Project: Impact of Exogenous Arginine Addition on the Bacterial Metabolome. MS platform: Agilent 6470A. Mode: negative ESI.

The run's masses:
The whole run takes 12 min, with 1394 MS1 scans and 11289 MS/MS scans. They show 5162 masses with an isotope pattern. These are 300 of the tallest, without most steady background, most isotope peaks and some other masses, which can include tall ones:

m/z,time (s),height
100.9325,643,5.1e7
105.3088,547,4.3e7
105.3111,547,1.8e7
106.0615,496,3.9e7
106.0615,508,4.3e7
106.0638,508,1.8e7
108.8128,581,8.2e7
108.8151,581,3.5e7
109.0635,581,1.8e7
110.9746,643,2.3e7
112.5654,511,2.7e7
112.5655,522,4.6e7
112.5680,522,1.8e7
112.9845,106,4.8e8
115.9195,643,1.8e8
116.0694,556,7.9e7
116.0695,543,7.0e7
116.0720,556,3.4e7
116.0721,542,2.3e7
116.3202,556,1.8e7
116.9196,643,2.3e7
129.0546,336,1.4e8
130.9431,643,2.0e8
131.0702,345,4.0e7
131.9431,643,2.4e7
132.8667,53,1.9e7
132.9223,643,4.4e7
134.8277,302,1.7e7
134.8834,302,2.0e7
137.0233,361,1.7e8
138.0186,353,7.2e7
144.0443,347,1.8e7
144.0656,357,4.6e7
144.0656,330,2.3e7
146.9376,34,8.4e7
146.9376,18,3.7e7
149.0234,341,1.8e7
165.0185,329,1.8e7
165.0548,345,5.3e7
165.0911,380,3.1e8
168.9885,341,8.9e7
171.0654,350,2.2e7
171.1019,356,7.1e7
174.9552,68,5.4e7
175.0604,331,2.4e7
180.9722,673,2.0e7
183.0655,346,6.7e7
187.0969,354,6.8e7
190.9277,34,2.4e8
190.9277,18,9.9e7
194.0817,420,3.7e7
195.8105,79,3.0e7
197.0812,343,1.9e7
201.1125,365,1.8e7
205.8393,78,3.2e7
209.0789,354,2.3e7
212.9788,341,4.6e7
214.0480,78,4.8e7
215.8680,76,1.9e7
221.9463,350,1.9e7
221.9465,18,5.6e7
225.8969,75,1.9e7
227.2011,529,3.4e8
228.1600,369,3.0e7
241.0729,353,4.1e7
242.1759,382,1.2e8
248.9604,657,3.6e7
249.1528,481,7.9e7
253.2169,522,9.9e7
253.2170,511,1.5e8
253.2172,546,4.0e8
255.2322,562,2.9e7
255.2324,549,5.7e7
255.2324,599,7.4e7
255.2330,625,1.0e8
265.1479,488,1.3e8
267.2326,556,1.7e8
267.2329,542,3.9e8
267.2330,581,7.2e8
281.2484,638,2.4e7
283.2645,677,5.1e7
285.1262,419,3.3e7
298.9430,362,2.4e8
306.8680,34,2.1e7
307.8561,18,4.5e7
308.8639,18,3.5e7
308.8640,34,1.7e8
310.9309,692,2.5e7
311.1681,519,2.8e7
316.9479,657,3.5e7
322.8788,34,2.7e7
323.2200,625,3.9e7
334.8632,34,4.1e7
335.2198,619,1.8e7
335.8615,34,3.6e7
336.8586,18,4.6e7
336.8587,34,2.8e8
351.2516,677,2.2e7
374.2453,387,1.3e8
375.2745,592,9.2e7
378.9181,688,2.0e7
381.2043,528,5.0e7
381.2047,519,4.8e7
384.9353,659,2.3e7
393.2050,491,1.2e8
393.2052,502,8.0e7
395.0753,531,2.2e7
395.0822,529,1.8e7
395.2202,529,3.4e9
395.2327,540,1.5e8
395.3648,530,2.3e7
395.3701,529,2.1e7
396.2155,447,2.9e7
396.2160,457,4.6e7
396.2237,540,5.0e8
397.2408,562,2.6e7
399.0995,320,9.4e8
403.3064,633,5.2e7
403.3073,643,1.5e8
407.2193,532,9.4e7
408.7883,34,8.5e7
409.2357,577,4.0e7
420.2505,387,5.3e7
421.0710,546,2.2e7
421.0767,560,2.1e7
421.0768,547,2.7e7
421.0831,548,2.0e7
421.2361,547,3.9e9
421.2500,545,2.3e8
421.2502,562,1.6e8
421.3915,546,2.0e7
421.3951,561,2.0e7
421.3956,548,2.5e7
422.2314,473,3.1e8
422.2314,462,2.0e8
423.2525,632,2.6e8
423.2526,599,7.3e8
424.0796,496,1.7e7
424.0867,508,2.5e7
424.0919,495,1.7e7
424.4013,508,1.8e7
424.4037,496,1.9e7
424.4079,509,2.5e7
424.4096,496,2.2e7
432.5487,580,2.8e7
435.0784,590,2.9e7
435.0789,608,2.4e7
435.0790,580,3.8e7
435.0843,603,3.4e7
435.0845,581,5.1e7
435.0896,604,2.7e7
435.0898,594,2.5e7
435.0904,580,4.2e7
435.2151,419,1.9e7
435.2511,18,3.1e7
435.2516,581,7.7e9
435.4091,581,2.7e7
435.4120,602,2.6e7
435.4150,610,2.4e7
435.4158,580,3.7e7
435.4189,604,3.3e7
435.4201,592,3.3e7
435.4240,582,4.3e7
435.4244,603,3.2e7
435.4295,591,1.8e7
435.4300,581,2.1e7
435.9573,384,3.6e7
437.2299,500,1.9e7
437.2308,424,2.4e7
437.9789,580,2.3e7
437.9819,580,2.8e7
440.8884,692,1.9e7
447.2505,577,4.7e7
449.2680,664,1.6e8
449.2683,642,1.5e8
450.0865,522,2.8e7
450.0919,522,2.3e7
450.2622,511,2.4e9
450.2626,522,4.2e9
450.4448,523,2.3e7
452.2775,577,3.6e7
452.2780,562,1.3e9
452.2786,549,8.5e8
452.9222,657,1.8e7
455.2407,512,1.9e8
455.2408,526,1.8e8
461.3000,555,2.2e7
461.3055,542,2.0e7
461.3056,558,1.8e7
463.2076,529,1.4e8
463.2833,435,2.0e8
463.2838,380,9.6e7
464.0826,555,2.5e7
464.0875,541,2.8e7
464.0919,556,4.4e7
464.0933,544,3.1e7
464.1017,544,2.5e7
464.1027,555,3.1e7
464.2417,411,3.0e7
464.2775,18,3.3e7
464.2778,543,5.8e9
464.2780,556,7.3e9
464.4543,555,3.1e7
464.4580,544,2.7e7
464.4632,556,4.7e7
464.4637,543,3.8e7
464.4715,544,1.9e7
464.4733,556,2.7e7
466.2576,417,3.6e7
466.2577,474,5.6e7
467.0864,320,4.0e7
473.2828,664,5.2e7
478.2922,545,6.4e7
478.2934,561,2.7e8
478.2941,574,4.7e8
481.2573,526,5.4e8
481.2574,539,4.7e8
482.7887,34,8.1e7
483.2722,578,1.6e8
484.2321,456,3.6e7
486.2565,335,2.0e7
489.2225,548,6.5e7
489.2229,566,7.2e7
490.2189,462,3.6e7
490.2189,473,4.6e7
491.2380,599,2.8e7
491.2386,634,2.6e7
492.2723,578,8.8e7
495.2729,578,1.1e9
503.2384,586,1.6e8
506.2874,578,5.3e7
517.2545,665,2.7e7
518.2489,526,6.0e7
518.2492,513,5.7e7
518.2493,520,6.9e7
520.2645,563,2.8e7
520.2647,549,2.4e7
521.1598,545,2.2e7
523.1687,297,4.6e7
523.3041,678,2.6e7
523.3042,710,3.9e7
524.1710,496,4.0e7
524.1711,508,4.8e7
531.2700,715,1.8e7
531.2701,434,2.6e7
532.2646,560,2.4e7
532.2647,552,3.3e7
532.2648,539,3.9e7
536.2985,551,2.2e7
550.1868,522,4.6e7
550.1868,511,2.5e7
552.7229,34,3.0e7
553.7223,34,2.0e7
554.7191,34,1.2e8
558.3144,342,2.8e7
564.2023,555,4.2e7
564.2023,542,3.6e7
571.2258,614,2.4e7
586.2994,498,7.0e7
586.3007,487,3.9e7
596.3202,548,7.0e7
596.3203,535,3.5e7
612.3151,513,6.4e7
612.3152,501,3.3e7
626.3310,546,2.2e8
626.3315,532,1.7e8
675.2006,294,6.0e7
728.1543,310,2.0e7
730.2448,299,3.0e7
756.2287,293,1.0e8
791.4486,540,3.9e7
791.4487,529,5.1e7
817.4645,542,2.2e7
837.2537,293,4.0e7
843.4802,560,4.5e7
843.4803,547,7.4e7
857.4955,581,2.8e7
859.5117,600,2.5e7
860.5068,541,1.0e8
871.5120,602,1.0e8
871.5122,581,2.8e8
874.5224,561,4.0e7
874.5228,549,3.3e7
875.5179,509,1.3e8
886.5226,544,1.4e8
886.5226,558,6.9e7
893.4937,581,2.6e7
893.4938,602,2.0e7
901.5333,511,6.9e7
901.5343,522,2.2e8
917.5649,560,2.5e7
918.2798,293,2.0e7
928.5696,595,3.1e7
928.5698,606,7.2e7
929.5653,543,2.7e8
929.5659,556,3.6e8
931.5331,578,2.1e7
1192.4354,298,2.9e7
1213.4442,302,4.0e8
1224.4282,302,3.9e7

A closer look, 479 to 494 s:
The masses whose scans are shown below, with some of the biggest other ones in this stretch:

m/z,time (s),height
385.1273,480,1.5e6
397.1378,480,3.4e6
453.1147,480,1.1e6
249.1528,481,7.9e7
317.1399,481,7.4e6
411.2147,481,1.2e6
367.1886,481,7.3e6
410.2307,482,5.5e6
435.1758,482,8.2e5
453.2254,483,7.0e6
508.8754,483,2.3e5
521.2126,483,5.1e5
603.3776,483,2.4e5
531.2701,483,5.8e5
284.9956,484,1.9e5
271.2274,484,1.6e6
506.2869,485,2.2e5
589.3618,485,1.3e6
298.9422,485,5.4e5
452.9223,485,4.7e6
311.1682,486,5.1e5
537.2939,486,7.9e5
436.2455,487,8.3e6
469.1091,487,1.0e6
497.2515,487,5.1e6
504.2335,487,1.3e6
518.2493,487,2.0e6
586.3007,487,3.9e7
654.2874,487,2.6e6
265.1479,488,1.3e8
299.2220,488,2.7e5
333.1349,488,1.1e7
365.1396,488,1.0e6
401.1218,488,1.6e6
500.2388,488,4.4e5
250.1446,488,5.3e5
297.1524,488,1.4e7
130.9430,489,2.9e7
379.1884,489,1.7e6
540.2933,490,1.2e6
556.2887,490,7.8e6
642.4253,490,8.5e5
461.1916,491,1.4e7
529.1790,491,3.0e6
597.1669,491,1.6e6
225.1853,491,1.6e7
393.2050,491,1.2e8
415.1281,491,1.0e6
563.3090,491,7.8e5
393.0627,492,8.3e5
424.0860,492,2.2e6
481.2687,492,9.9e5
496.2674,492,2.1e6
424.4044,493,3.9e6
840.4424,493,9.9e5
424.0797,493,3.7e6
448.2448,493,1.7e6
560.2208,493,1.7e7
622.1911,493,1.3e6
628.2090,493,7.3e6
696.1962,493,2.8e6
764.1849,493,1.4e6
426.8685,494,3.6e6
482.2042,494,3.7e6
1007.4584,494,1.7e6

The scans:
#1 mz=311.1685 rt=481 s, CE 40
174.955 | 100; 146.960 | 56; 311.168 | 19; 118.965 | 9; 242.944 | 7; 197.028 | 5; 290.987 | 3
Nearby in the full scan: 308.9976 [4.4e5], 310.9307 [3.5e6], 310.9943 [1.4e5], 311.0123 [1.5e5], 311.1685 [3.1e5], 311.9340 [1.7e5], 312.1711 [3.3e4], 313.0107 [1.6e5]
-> Composition C17H27O3S-; not identified further. This scan alone may not settle the call. Some main peaks are unassigned, so the spectrum may be mixed. The spectrum may be mixed.

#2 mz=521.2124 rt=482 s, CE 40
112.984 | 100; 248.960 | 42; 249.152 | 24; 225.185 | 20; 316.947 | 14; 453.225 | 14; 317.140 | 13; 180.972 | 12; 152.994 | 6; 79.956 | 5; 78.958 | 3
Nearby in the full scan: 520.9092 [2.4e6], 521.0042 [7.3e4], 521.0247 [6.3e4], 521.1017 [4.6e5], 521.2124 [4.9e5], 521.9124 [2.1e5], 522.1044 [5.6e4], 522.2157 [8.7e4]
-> Tentatively the lipid LPG 14:1 (C20H39O9P, [M-H+HCOONa]-). This ion alone may not settle the call. Estimated probability 0.66. The spectrum may be mixed.
Annotated peaks: 112.984 C2H2NaO4- | 225.185 C14H25O2- | 453.225 C20H38O9P- loss of CHNaO2

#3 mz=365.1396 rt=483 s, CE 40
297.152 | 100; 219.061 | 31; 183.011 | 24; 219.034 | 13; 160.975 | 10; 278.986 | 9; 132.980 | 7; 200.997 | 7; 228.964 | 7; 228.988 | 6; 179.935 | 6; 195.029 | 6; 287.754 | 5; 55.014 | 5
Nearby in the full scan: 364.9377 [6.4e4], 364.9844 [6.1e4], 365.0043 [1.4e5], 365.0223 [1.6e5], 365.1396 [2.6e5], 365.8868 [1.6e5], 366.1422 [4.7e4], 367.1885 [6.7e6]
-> Ion formula probably C17H26NaO5S-. Estimated probability 0.88. Class: Benzene and substituted derivatives. This ion alone may not settle the call. The spectrum may be mixed.
Annotated peaks: 183.011 C8H7O3S- | 195.029 C9H7O5- | 297.152 C16H25O3S- loss of CHNaO2

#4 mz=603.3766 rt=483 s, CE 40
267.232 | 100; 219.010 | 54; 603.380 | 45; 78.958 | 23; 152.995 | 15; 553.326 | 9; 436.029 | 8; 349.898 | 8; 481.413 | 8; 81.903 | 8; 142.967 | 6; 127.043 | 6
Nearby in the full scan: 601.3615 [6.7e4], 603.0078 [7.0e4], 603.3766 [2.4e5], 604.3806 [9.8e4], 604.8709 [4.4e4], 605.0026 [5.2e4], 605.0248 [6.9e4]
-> Candidate ion formulas, none certain: C30H56N2O8P-, score 0.13.

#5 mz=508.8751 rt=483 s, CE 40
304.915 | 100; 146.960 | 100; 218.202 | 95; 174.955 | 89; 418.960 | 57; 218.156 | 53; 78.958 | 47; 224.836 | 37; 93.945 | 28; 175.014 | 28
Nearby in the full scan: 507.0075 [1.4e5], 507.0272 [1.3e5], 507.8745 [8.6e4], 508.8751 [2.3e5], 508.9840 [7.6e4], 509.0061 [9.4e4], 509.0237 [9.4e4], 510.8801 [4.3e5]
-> Reads as inorganic or metal-containing ion. Estimated probability 0.65. The spectrum may be mixed.

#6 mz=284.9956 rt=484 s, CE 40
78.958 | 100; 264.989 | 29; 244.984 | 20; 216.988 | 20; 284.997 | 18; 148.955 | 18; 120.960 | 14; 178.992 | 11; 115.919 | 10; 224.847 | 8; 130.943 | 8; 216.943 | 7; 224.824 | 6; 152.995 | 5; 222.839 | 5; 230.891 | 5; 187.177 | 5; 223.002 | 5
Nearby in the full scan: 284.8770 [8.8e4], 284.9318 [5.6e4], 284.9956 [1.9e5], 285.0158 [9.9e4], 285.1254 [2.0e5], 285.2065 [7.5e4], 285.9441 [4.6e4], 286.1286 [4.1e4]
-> Reads as inorganic or metal-containing ion. Estimated probability 0.80. The spectrum may be mixed.

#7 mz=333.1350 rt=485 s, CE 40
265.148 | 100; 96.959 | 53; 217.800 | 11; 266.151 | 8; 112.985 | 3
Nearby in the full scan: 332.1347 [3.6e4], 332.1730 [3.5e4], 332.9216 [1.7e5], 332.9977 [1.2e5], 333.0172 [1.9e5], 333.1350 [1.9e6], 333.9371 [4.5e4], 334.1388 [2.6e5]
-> Likely Dodecyl sulfate, CCCCCCCCCCCCOS(=O)(=O)O or a close isomer (C12H26O4S, [M-H+HCOONa]-). This ion alone may not settle the call. Estimated probability 0.85.
Annotated peaks: 96.959 HO4S- | 265.148 C12H25O4S- loss of CHNaO2

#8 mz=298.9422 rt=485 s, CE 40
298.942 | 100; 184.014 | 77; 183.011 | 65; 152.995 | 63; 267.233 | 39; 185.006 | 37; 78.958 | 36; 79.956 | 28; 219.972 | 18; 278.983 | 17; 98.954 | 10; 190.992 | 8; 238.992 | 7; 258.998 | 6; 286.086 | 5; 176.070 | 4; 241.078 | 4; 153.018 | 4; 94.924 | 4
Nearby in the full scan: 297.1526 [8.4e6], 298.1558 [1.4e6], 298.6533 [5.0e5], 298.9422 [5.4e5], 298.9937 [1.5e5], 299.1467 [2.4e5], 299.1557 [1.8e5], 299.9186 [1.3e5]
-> Reads as inorganic or metal-containing ion. This scan alone may not settle the call. Estimated probability 0.78. The spectrum may be mixed.

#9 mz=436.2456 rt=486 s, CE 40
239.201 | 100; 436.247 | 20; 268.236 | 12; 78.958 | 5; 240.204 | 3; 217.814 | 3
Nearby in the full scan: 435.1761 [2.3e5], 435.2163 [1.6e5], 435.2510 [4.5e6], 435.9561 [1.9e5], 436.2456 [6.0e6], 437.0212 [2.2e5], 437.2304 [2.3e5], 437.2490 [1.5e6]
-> [M-H]- of LPE 15:1, C20H40NO7P (rule-based lipid annotation).
Annotated peaks: 78.958 O3P- | 239.201 C15H27O2- | 436.247 C20H39NO7P- precursor

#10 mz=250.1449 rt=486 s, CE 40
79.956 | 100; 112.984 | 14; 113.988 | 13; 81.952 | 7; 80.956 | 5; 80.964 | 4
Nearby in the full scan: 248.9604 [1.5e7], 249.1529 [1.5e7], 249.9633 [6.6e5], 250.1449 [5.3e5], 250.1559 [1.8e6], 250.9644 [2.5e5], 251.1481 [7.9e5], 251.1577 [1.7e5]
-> Reads as inorganic or metal-containing ion. Estimated probability 0.80. The spectrum may be mixed.

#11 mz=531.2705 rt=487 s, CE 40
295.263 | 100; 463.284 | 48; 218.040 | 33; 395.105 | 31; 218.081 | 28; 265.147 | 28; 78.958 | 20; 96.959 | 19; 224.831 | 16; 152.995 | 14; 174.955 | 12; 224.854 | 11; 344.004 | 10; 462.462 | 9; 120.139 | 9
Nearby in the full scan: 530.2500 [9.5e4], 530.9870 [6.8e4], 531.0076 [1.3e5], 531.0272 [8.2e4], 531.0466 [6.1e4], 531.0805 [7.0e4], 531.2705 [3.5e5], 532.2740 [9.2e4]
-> Ion formula probably C24H45NaO9P-. This ion alone may not settle the call. The spectrum may be mixed.

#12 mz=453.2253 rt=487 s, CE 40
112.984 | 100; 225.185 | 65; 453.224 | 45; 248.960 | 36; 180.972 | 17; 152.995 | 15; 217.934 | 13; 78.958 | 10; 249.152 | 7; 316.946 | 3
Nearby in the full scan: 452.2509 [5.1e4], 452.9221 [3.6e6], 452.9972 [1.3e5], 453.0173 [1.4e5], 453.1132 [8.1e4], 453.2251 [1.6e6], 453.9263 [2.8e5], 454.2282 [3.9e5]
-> Comes out with scan 2, and together they fit one molecule, C20H39O9P, as [M-H+HCOONa]- there and [M-H]- here. The ion is then C20H38O9P-.

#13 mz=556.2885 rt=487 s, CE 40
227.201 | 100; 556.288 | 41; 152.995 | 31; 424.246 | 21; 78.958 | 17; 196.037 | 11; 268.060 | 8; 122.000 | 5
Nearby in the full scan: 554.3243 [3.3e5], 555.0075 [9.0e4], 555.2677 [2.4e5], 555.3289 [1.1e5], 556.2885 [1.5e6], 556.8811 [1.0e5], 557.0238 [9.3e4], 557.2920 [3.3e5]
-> Tentatively the lipid LPS 16:0 (C22H44NO9P, [M+CH3COO]-). This ion alone may not settle the call. Estimated probability 0.57.
Annotated peaks: 78.958 O3P- | 122.000 C2H5NO3P- | 152.995 C3H6O5P- | 196.037 C5H11NO5P- | 227.201 C14H27O2- | 268.060 C15H10NO4- | 424.246 C19H39NO7P- | 556.288 C24H47NO11P- precursor

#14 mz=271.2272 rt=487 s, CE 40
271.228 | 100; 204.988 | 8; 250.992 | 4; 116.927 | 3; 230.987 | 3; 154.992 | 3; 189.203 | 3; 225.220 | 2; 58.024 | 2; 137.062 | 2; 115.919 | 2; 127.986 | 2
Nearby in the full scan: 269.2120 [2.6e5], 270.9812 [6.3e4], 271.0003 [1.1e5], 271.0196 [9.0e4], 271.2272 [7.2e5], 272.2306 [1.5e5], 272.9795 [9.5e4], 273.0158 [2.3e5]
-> Ion formula probably C16H31O3-.

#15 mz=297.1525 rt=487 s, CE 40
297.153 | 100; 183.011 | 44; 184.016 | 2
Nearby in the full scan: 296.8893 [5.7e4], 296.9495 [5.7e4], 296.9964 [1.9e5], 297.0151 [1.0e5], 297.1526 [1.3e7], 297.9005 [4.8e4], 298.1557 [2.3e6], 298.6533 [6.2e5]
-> Likely formula C16H26O3S ([M-H]-, ion C16H25O3S-). Estimated probability 1.00. Class: Benzene and substituted derivatives.
Candidates for C16H26O3S [M-H]-, with the chance of each: 19% 4-decan-3-ylbenzenesulfonic acid, CCCCCCCC(CC)c1ccc(S(=O)(=O)O)cc1 | 7% 4-decan-2-ylbenzenesulfonic acid, CCCCCCCCC(C)c1ccc(S(=O)(=O)O)cc1 | 5% 4-decylbenzenesulfonic acid, CCCCCCCCCCc1ccc(S(=O)(=O)O)cc1 | 4% 4-decan-5-ylbenzenesulfonic acid, CCCCCC(CCCC)c1ccc(S(=O)(=O)O)cc1 | 4% C10-LAS, CCCCCCC(CCC)c1ccc(S(=O)(=O)O)cc1 | 61% something else
Annotated peaks: 183.011 C8H7O3S- | 297.153 C16H25O3S- precursor

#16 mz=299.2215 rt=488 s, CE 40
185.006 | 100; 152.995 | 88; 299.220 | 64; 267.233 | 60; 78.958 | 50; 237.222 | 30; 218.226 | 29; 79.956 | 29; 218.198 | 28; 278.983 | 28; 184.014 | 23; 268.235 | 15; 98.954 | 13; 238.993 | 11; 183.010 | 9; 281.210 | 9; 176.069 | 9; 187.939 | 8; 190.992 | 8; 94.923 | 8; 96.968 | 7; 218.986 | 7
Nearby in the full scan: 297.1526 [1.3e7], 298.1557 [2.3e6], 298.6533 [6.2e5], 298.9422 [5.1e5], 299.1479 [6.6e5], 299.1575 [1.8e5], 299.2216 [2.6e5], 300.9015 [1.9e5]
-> Ion formula probably C17H31O4-. The spectrum may be mixed.

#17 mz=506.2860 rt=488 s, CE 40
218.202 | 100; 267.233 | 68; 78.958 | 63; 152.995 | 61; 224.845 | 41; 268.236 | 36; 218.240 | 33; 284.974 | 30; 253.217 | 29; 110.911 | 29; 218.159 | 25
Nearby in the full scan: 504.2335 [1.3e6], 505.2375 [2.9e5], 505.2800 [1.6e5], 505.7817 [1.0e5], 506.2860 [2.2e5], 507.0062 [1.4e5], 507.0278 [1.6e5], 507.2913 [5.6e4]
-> Ion formula probably C24H45NO8P-. Estimated probability 0.55. The spectrum may be mixed.
Candidates for C24H46NO8P [M-H]-, with the chance of each: 8% CCCCCCCC=CCCCCCCCC(=O)OCC(O)COP(=O)(O)OCCNC(C)=O | 4% CCCCCCC1CC1CCCCCCCC(=O)OCC(O)COP(=O)(O)OCCNC(C)=O (in silico) | 3% CCCCCCCC=CCCCCCCCC(=O)NCCOP(=O)(O)OCC(O)COC(C)=O | 3% CCCC=CCCCCCCCC(=O)NCCOP(=O)(O)OCC(O)COC(=O)CCCCC | 82% something else
Annotated peaks: 78.958 O3P- | 152.995 C3H6O5P- | 253.217 C16H29O2- | 267.233 C17H31O2-

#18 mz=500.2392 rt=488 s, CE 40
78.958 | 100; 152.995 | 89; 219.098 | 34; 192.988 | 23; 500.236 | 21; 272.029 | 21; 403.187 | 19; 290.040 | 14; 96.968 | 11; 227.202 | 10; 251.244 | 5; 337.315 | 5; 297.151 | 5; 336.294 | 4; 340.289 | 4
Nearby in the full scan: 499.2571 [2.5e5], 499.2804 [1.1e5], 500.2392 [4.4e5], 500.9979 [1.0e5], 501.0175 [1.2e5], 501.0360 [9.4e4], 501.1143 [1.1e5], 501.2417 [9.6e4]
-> Likely the lipid PE 17:1 (C22H42NO8P, [M+Na-2H]-). This ion alone may not settle the call. Estimated probability 0.82.
Annotated peaks: 78.958 O3P- | 96.968 H2O4P- | 192.988 C3H7NaO6P- | 219.098 C11H16NaO3- | 272.029 C8H12NNaO6P- | 403.187 C19H32O7P- loss of C3H8NNaO | 500.236 C22H40NNaO8P- precursor

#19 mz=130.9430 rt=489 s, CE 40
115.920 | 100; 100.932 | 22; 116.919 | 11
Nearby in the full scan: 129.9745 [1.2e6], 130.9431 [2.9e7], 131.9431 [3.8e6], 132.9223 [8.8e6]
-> Reads as inorganic or metal-containing ion. Estimated probability 0.80.

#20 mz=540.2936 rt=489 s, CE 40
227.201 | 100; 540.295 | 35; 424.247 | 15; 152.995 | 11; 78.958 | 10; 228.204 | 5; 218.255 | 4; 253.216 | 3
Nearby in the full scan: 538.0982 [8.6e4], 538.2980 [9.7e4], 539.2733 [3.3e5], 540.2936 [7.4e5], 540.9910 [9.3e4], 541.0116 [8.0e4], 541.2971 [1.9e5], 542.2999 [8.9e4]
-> Likely formula C24H48NO10P ([M-H]-, ion C24H47NO10P-). Estimated probability 0.82. Class: Glycerophospholipids.
Annotated peaks: 78.958 O3P- | 152.995 C3H6O5P- | 227.201 C14H27O2- | 424.247 C19H39NO7P- | 540.295 C24H47NO10P- precursor

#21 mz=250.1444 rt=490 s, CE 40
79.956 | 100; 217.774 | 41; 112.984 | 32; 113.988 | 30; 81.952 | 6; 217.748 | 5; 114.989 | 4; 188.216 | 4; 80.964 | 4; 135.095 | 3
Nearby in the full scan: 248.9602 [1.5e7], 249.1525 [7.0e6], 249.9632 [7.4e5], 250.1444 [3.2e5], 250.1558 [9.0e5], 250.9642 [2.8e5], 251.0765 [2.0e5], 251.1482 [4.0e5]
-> Reads as inorganic or metal-containing ion. Estimated probability 0.80. The spectrum may be mixed.

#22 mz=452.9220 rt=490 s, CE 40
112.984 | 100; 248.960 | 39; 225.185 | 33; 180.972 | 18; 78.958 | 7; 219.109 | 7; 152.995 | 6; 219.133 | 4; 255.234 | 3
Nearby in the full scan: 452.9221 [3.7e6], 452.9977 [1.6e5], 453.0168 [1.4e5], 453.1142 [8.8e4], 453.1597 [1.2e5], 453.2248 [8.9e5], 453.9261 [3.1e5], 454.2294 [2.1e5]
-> Reads as salt cluster ion (C7H7O14Na6-). Estimated probability 0.90.

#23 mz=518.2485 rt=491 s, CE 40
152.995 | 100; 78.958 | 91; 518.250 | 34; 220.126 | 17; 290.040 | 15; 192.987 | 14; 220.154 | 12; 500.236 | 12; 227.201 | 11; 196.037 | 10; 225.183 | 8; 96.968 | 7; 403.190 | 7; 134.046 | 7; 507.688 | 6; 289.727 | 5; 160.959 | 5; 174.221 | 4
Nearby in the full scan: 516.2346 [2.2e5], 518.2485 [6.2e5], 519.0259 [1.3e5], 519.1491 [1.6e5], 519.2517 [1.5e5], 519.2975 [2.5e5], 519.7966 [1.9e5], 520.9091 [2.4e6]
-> Comes out with scan 9, and the two masses fit one molecule, C20H40NO7P, as [M-H]- there and [M-H+CH3COONa]- here. Without that clue: Tentatively the lipid LPS 16:0 (C22H44NO9P, [M+Na-2H]-). This ion alone may not settle the call. Estimated probability 0.65.
Annotated peaks: 78.958 O3P- | 96.968 H2O4P- | 134.046 C4H8NO4- | 192.987 C3H7NaO6P- | 220.154 C10H22NO4- | 227.201 C14H27O2- | 290.040 C8H14NNaO7P- | 500.236 C22H40NNaO8P- loss of H2O | 518.250 C22H42NNaO9P- precursor

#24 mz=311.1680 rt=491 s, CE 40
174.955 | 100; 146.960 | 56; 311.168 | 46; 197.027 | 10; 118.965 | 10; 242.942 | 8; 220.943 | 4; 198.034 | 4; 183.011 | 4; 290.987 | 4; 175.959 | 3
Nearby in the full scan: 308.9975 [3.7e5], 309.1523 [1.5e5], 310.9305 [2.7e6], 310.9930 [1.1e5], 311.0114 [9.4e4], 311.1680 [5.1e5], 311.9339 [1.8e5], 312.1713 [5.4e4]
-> Ion formula probably C17H27O3S-. Some main peaks are unassigned, so the spectrum may be mixed. The spectrum may be mixed.

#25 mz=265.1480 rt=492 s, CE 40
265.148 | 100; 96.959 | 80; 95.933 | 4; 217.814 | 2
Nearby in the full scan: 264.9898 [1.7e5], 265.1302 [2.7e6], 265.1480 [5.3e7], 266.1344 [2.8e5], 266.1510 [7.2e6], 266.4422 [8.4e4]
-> Appears at about the same time as scan 7, and together they fit one molecule, C12H26O4S, as [M-H+HCOONa]- there and [M-H]- here. That would make the ion C12H25O4S-.
Candidates for C12H26O4S [M-H]-, with the chance of each: 9% dodecan-5-yl hydrogen sulfate, CCCCCCCC(CCCC)OS(=O)(=O)O | 7% dodecan-6-yl hydrogen sulfate, CCCCCCC(CCCCC)OS(=O)(=O)O | 6% Dodecyl sulfate, CCCCCCCCCCCCOS(=O)(=O)O | 5% 4-methylundecyl hydrogen sulfate, CCCCCCCC(C)CCCOS(=O)(=O)O | 5% 7-methylundecyl hydrogen sulfate, CCCCC(C)CCCCCCOS(=O)(=O)O | 68% something else
Annotated peaks: 96.959 HO4S- | 265.148 C12H25O4S- precursor

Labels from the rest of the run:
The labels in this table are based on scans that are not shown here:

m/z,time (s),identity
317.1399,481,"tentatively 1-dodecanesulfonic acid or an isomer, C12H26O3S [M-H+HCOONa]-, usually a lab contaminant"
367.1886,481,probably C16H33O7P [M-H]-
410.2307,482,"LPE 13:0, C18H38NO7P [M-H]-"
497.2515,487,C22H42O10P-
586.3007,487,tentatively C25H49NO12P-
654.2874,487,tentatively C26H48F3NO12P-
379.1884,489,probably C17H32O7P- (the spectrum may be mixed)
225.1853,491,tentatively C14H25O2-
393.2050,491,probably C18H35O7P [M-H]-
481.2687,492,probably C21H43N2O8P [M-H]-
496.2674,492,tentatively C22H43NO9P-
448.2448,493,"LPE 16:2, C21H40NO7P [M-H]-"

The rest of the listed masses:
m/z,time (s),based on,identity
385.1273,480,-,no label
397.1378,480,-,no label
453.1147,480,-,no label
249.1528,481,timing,"probably [M-H]- of the molecule that gives 317.1399 (tentatively 1-dodecanesulfonic acid or an isomer), usually a lab contaminant"
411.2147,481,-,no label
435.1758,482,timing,probably [M-H+HCOONa]- of the molecule that gives 367.1886 (C16H33O7P)
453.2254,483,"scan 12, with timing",probably [M-H]- of the molecule that gives 521.2126 (tentatively LPG 14:1)
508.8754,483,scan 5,probably an inorganic or metal-containing ion
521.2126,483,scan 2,"tentatively LPG 14:1, C20H39O9P [M-H+HCOONa]- (the spectrum may be mixed)"
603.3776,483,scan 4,no label
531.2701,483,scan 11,tentatively C24H45NaO9P- (the spectrum may be mixed)
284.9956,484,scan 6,probably an inorganic or metal-containing ion
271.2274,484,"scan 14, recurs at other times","tentatively C16H31O3- (perhaps background, or a peak's tail)"
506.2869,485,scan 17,tentatively C24H45NO8P- (the spectrum may be mixed)
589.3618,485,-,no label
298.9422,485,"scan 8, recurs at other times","probably an inorganic or metal-containing ion (perhaps background, or a peak's tail)"
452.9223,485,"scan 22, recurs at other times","probably a salt cluster ion (perhaps background, or a peak's tail)"
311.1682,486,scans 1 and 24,probably C17H27O3S- (the spectrum may be mixed)
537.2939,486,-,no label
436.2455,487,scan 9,"LPE 15:1, C20H40NO7P [M-H]-"
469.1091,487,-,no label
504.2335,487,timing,probably [M-H+HCOONa]- of the molecule that gives 436.2455 (LPE 15:1)
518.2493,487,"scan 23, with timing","tentatively LPS 16:0, C22H44NO9P [M+Na-2H]-, though it may just be [M-H+CH3COONa]- of the molecule that gives 436.2455 (LPE 15:1)"
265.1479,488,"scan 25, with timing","probably [M-H]- of the molecule that gives 333.1349 (likely Dodecyl sulfate or an isomer), usually a lab contaminant"
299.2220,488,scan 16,tentatively C17H31O4- (the spectrum may be mixed)
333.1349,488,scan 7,"likely Dodecyl sulfate or an isomer, C12H26O4S [M-H+HCOONa]-, usually a lab contaminant"
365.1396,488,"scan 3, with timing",probably [M-H+HCOONa]- of the molecule that gives 297.1524 (C16H26O3S)
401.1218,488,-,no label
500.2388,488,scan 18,"likely PE 17:1, C22H42NO8P [M+Na-2H]-"
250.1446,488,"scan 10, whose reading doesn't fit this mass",no label
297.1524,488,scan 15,probably C16H26O3S [M-H]-
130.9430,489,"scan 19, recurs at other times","probably an inorganic or metal-containing ion (perhaps background, or a peak's tail)"
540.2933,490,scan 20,probably C24H48NO10P [M-H]-
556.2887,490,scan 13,"tentatively LPS 16:0, C22H44NO9P [M+CH3COO]-"
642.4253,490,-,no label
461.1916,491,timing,probably [M-H+HCOONa]- of the molecule that gives 393.2050 (C18H35O7P)
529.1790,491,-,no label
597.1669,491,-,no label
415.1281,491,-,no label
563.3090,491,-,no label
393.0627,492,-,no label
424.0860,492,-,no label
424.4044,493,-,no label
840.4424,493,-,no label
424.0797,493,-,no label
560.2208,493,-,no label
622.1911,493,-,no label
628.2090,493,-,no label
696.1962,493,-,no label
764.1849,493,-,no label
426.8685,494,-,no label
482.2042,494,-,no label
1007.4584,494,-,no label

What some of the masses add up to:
- At 481 s, 2 masses probably come from one molecule, tentatively 1-dodecanesulfonic acid or an isomer (C12H26O3S), usually a lab contaminant: 317.1399 [M-H+HCOONa]- and 249.1528 [M-H]-.
- At 481 s, 2 masses probably come from one molecule, C16H33O7P: 367.1886 [M-H]- and 435.1758 [M-H+HCOONa]-.
- At 483 s, 2 masses probably come from one molecule, tentatively LPG 14:1 (C20H39O9P): 521.2126 [M-H+HCOONa]- and 453.2254 [M-H]-.
- At 487 s, 2 masses probably come from one molecule, LPE 15:1 (C20H40NO7P): 436.2455 [M-H]- and 504.2335 [M-H+HCOONa]-.
- At 488 s, 2 masses probably come from one molecule, likely Dodecyl sulfate or an isomer (C12H26O4S), usually a lab contaminant: 333.1349 [M-H+HCOONa]- and 265.1479 [M-H]-.
- At 488 s, 2 masses probably come from one molecule, C16H26O3S: 297.1524 [M-H]- and 365.1396 [M-H+HCOONa]-.
- At 491 s, 2 masses probably come from one molecule, C18H35O7P: 393.2050 [M-H]- and 461.1916 [M-H+HCOONa]-.